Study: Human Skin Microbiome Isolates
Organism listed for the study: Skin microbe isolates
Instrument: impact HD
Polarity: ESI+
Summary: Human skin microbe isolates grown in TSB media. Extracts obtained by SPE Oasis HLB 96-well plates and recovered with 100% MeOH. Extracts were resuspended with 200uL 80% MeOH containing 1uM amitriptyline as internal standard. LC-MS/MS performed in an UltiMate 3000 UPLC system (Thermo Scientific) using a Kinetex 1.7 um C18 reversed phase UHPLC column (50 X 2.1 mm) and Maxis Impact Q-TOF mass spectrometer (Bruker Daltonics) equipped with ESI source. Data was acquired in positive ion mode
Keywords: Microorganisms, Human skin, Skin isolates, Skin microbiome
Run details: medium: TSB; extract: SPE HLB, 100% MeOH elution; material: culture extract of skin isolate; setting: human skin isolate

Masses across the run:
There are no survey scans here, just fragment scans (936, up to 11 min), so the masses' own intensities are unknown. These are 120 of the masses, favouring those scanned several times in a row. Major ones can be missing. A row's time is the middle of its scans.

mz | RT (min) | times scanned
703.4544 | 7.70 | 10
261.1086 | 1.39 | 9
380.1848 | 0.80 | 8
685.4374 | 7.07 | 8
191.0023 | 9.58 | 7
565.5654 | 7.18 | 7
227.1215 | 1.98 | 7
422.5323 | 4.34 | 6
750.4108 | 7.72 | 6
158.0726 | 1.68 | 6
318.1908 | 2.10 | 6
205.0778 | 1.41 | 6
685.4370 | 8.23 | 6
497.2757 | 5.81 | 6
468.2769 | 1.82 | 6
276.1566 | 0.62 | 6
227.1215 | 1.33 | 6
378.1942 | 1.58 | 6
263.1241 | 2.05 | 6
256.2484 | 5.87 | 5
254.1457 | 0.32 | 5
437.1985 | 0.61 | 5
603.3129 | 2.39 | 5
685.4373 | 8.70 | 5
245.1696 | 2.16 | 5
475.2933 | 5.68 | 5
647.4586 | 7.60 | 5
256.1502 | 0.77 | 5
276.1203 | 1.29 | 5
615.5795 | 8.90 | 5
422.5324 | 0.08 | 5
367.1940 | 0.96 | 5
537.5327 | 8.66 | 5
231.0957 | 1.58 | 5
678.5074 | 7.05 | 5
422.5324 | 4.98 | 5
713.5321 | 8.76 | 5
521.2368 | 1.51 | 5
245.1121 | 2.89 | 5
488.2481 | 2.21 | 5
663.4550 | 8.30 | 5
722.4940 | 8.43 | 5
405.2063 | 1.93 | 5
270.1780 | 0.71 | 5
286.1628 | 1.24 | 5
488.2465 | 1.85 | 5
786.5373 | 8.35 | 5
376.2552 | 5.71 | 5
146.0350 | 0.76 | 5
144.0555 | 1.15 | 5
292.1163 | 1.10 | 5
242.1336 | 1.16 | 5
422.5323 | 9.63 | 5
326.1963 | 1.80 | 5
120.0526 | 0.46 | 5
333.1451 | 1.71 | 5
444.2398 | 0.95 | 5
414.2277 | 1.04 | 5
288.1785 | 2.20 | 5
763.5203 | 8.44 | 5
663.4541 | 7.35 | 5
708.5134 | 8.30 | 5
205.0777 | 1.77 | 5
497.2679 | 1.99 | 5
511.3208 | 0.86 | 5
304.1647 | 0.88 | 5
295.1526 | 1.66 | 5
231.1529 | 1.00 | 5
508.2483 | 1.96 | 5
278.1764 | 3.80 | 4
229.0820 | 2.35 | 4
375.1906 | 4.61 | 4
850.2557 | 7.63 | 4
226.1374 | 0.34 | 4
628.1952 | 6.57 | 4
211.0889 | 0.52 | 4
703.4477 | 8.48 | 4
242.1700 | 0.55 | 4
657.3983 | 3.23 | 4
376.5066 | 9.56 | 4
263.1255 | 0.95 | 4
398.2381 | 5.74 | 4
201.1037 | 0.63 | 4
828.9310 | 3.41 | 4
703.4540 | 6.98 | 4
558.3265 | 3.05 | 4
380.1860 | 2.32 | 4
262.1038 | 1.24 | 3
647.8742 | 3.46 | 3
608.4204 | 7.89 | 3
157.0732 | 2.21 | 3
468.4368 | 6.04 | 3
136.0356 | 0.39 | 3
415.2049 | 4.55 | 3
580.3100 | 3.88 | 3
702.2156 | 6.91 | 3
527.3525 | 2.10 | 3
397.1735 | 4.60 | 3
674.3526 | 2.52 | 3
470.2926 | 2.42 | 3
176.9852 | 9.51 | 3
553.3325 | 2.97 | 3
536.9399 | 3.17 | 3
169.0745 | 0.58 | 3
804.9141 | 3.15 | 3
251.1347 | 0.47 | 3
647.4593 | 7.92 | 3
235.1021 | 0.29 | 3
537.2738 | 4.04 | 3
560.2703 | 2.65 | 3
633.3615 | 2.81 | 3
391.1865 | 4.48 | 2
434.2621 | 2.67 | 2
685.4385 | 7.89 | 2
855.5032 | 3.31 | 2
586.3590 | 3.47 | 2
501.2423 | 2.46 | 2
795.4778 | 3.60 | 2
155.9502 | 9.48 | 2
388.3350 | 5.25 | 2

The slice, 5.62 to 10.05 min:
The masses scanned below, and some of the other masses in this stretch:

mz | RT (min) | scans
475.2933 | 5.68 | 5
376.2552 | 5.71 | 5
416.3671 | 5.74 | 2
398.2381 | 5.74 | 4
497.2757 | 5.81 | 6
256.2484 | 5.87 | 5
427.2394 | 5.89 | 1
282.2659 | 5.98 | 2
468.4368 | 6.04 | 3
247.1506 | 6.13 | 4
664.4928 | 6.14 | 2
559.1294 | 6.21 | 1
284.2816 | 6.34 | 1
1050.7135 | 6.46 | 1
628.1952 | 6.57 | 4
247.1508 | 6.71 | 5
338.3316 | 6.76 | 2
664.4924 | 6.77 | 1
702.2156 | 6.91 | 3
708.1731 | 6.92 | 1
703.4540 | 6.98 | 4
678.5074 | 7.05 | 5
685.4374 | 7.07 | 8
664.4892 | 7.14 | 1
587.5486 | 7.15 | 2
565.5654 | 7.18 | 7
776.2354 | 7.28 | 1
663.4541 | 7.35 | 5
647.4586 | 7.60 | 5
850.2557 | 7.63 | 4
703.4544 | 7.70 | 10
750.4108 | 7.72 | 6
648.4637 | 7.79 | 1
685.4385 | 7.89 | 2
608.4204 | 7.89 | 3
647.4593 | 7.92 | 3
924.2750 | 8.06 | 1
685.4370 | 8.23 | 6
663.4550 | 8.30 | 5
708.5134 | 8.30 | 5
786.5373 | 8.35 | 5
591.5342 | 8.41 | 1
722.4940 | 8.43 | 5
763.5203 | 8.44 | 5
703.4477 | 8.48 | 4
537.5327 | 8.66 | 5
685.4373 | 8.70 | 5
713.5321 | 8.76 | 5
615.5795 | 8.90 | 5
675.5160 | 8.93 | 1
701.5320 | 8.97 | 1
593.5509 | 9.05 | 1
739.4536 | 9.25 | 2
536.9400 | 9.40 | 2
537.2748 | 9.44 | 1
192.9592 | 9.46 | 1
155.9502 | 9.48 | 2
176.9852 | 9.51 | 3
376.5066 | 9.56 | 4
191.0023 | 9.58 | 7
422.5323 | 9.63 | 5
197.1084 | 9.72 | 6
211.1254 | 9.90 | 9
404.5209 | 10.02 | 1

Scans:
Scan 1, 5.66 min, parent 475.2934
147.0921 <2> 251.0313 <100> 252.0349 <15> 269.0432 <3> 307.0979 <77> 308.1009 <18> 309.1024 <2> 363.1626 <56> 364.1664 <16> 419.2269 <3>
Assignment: Best ion formula, uncertain: C26H35N8O+. This ion alone may not settle the call. Some main peaks are unassigned, so the spectrum may be mixed.

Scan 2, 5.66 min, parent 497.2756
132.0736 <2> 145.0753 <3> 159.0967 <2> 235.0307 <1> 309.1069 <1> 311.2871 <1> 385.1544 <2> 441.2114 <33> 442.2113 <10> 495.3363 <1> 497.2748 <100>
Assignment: Best ion formula, uncertain: C26H34N8NaO+. This scan alone may not settle the call. Estimated probability 0.78.
Peak formulas, by exact mass:
- 497.2748 C26H34N8NaO+ (precursor)
- 441.2114 C22H26N8NaO+
- 145.0753 C9H9N2+

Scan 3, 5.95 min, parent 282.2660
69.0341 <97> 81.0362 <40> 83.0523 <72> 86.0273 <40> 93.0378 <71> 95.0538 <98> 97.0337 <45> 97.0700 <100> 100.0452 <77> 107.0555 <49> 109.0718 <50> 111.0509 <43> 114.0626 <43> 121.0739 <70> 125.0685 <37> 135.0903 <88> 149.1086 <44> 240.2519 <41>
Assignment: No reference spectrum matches. Formula: undetermined.

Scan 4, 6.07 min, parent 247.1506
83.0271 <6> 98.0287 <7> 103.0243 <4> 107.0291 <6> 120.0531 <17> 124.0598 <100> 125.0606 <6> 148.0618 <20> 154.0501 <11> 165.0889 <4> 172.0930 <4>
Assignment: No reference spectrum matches. Formula: undetermined.

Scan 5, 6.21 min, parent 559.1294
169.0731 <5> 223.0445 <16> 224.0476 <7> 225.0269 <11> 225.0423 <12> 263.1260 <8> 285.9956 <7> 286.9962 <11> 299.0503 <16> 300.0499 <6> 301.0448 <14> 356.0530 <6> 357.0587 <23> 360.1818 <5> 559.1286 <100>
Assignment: Best ion formula, uncertain: C26H25ClN6NaO3S+. This scan alone may not settle the call. Estimated probability 0.69.
Peak formulas, by exact mass:
- 559.1286 C26H25ClN6NaO3S+ (precursor)
- 360.1818 C21H22N5O+
- 357.0587 C22H13O3S+
Candidates for C26H25ClN6O3S [M+Na]+, with the chance of each:
- N#CCCN(C1CCCC1)S(=O)(=O)c1ccc(Nc2ncc3c(n2)-c2ccc(Cl)cc2NC(=O)C3)cc1, p=8%
- [C-]#[N+]CCN(C1CCCC1)S(=O)(=O)c1ccc(Nc2ncc3c(n2)-c2ccc(Cl)cc2NC(=O)C3)cc1, p=3%
- none of these, p=89%

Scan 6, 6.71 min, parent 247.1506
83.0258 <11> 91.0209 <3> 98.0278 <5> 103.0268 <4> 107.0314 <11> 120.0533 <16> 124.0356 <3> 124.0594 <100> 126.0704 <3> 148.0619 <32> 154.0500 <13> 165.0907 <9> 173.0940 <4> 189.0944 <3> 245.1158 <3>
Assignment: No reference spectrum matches. Formula: undetermined.

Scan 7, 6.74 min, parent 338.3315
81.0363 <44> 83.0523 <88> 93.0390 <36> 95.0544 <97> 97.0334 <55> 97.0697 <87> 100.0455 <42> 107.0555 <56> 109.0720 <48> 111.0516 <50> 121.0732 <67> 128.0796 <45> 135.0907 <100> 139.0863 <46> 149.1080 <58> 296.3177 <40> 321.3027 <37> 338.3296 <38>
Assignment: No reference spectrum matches. Formula: undetermined.

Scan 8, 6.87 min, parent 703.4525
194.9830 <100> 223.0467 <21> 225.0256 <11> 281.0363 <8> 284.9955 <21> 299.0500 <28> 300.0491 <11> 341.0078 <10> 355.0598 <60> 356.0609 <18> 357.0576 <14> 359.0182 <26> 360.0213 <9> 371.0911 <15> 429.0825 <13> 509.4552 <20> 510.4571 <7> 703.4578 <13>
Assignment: Best ion formula, uncertain: C35H69NaO10P+. This ion alone may not settle the call.

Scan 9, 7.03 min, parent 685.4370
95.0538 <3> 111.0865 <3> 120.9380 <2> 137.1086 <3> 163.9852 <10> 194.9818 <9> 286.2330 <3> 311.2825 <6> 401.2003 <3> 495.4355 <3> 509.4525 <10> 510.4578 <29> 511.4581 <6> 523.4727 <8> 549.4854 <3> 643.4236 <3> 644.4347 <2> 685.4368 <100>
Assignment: Best ion formula, uncertain: C37H67O7P2+. This scan alone may not settle the call. Estimated probability 0.86.
Peak formulas, by exact mass:
- 685.4368 C37H67O7P2+ (precursor)
- 643.4236 C35H65O6P2+
- 523.4727 C33H63O4+
- 401.2003 C20H35O4P2+
- 194.9818 CH9O7P2+

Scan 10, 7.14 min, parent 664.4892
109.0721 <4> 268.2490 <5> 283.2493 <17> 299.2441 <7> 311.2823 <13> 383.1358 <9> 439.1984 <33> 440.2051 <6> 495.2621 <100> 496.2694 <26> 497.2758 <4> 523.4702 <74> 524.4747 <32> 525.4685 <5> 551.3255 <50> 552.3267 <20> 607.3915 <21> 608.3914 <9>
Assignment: Best ion formula, uncertain: C35H71NO8P+. Some main peaks are unassigned, so the spectrum may be mixed.

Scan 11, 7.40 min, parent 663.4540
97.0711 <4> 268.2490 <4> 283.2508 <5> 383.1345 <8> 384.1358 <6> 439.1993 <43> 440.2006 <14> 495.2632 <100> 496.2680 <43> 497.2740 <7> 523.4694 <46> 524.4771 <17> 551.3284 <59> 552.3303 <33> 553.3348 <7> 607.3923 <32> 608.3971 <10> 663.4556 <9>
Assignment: Ion formula C42H64O4P+; adduct and structure open. This scan alone may not settle the call.

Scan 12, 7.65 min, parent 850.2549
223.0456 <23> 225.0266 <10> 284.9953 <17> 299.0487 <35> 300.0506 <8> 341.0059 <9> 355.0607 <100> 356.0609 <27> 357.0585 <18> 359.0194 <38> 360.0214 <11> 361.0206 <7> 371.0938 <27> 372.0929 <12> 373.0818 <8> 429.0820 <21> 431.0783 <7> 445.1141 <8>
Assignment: Best ion formula, uncertain: C42H44NO18+. This ion alone may not settle the call. Estimated probability 0.77.
Peak formulas, by exact mass:
- 445.1141 C22H21O10+
- 429.0820 C21H17O10+
- 372.0929 C15H18NO10+
- 356.0609 C14H14NO10+
- 284.9953 C6H7NO12+•
- 223.0456 C7H11O8+

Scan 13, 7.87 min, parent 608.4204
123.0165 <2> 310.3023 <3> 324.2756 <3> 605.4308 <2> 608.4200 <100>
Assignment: Best ion formula, uncertain: C31H64NO6P2+. This scan alone may not settle the call.

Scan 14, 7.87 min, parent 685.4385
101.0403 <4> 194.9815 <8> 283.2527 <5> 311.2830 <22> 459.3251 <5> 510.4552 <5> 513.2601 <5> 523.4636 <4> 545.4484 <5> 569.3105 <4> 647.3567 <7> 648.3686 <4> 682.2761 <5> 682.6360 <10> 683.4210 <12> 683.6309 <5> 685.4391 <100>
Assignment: Best ion formula, uncertain: C42H63NaO4P+. This ion alone may not settle the call.

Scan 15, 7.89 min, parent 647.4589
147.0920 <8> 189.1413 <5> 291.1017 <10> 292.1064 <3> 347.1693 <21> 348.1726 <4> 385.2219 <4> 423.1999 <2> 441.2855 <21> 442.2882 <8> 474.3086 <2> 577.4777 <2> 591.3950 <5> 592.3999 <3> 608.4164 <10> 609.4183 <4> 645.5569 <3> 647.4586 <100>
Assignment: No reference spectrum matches. Formula: undetermined. Neutral losses: C4H8 to 591.3950. Fragments with one fitting formula: 147.0920 C9H11N2+.

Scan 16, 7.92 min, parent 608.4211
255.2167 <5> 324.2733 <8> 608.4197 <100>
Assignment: Best ion formula, uncertain: C31H64NO6P2+. This scan alone may not settle the call.

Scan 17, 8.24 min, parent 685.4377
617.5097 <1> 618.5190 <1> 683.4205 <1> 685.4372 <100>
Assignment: Ion formula C42H63NaO4P+; adduct and structure open. This ion alone may not settle the call.

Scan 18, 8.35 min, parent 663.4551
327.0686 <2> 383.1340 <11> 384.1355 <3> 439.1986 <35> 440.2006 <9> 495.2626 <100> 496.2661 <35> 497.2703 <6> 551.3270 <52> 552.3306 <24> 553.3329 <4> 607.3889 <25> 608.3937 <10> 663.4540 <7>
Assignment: Putatively Tris(2,4-di-tert-butylphenyl)phosphate (C42H63O4P, [M+H]+): CC(C)(C)c1ccc(OP(=O)(Oc2ccc(C(C)(C)C)cc2C(C)(C)C)Oc2ccc(C(C)(C)C)cc2C(C)(C)C)c(C(C)(C)C)c1. (Organic phosphoric acids and derivatives).
Peak formulas, by exact mass:
- 663.4540 C42H64O4P+ (precursor)
- 551.3270 C34H48O4P+

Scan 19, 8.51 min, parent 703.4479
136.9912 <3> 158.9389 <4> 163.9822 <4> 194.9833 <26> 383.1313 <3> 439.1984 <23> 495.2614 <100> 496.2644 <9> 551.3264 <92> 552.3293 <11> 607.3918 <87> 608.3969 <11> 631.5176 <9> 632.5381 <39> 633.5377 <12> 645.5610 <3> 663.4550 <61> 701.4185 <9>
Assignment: Best ion formula, uncertain: C42H65NaO5P+. Estimated probability 0.87.
Peak formulas, by exact mass:
- 663.4550 C42H64O4P+
- 607.3918 C38H56O4P+
- 551.3264 C32H49NaO4P+

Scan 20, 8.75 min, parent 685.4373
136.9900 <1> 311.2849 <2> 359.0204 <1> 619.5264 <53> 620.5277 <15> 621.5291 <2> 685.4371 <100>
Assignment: Best ion formula, uncertain: C42H63NaO4P+. This ion alone may not settle the call.

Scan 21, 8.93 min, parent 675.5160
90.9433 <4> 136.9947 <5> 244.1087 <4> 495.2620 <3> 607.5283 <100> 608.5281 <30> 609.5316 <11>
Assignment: Reads as inorganic or metal-containing ion. Estimated probability 0.65.

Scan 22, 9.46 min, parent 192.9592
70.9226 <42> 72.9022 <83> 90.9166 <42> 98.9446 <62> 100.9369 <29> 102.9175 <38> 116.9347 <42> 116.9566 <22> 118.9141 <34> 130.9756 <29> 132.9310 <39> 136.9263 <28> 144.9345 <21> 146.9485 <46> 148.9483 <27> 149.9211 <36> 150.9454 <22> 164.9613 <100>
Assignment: Reads as inorganic or metal-containing ion. Estimated probability 0.80.

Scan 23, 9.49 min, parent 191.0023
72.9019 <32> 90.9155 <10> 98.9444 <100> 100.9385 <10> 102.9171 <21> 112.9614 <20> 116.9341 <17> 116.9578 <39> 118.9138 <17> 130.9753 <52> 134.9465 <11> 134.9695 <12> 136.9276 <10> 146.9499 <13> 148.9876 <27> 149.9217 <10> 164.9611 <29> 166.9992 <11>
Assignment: Reads as inorganic or metal-containing ion. Estimated probability 0.80.

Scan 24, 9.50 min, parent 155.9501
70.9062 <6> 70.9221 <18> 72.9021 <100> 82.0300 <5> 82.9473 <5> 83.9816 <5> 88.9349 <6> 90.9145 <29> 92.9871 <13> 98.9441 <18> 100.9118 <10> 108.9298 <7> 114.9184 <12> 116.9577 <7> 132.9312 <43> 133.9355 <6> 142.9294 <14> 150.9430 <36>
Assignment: Reads as inorganic or metal-containing ion. Estimated probability 0.80.

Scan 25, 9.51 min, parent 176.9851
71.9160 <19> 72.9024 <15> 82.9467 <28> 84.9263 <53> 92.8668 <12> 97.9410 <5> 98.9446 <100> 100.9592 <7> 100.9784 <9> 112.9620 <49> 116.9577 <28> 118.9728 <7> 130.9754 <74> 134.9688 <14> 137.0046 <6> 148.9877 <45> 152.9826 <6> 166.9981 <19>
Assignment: Reads as inorganic or metal-containing ion. Estimated probability 0.80.

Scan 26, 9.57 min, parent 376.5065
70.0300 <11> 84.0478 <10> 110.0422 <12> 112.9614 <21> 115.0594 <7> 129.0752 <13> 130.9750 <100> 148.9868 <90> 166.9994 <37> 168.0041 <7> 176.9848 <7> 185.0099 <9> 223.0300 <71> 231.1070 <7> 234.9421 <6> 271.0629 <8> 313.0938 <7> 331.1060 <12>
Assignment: Reads as inorganic or metal-containing ion. This scan alone may not settle the call. Estimated probability 0.78.

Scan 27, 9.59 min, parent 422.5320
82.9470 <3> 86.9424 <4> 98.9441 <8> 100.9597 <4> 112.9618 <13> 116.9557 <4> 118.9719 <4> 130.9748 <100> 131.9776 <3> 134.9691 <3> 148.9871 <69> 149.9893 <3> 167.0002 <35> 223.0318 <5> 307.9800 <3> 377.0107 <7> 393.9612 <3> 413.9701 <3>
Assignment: Reads as inorganic or metal-containing ion. Estimated probability 0.80.

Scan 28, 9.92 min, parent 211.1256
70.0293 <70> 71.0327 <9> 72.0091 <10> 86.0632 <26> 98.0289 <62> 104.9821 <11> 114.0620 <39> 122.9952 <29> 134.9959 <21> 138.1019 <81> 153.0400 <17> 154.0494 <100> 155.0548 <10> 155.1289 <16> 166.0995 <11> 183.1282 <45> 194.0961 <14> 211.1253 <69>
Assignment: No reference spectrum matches. Formula: undetermined.

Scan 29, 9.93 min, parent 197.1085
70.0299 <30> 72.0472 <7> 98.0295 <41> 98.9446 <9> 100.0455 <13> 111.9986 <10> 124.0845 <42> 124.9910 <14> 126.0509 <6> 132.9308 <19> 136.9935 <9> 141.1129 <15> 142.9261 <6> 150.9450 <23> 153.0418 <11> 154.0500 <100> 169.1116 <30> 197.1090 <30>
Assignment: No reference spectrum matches. Formula: undetermined.

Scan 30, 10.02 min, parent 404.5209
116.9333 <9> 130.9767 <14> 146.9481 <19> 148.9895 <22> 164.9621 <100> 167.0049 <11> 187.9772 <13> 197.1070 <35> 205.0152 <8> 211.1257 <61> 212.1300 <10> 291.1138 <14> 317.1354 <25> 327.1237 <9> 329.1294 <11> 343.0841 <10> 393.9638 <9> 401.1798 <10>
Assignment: Reads as inorganic or metal-containing ion. This scan alone may not settle the call. Estimated probability 0.77.

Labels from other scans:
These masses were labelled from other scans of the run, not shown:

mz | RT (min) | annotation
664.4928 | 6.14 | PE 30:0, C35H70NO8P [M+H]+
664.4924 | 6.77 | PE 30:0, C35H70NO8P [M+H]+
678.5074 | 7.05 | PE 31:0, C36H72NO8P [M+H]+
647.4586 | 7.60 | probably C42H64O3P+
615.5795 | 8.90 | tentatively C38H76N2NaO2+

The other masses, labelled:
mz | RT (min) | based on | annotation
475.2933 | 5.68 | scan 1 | tentatively C26H35N8O+ (the spectrum may be mixed)
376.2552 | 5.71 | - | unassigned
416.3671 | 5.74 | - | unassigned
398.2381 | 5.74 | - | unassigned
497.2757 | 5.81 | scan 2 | tentatively C26H34N8NaO+
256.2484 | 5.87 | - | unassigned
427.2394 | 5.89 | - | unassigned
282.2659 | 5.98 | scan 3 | unassigned
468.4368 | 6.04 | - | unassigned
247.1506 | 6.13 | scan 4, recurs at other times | unassigned (perhaps background, or a peak's tail)
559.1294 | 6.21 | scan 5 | tentatively C26H25ClN6NaO3S+
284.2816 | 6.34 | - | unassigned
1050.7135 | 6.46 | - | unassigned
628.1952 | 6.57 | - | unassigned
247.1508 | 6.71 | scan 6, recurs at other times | unassigned (perhaps background, or a peak's tail)
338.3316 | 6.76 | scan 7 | unassigned
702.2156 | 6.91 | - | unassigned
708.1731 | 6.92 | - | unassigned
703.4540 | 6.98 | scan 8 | tentatively C35H69NaO10P+
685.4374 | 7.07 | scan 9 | tentatively C37H67O7P2+
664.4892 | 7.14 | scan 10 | tentatively C35H71NO8P+ (the spectrum may be mixed)
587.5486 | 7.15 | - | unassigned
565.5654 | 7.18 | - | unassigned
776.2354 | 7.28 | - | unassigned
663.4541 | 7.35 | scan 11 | probably C42H64O4P+
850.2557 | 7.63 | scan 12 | tentatively C42H44NO18+
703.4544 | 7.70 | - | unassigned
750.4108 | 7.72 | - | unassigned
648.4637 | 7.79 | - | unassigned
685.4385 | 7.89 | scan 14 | tentatively C42H63NaO4P+
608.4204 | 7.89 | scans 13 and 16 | tentatively C31H64NO6P2+
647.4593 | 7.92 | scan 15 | unassigned
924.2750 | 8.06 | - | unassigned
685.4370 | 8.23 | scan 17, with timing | probably [M+Na]+ of the molecule that gives 663.4550 (putatively Tris(2,4-di-tert-butylphenyl)phosphate), usually a lab contaminant
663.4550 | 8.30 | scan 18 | putatively Tris(2,4-di-tert-butylphenyl)phosphate, C42H63O4P [M+H]+, usually a lab contaminant
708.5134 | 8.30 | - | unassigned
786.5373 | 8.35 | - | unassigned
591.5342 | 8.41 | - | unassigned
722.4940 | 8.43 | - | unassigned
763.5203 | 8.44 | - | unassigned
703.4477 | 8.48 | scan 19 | tentatively C42H65NaO5P+
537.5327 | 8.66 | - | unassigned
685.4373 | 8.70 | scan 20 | tentatively C42H63NaO4P+
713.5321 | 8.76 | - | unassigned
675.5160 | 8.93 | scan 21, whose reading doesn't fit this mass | unassigned
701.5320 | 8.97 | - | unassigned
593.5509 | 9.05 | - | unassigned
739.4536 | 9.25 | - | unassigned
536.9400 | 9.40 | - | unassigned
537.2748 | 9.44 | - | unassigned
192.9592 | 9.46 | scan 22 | probably an inorganic or metal-containing ion
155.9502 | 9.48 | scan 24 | probably an inorganic or metal-containing ion
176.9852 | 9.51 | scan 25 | probably an inorganic or metal-containing ion
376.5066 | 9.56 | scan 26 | probably an inorganic or metal-containing ion
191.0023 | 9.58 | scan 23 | probably an inorganic or metal-containing ion
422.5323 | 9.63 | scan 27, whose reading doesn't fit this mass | unassigned
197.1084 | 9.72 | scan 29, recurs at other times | unassigned (perhaps background, or a peak's tail)
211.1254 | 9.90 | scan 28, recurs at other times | unassigned (perhaps background, or a peak's tail)
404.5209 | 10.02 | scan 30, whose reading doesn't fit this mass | unassigned

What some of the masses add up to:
- At 8.30 min, 2 masses probably come from one molecule, putatively Tris(2,4-di-tert-butylphenyl)phosphate (C42H63O4P), usually a lab contaminant: 663.4550 [M+H]+ and 685.4370 [M+Na]+.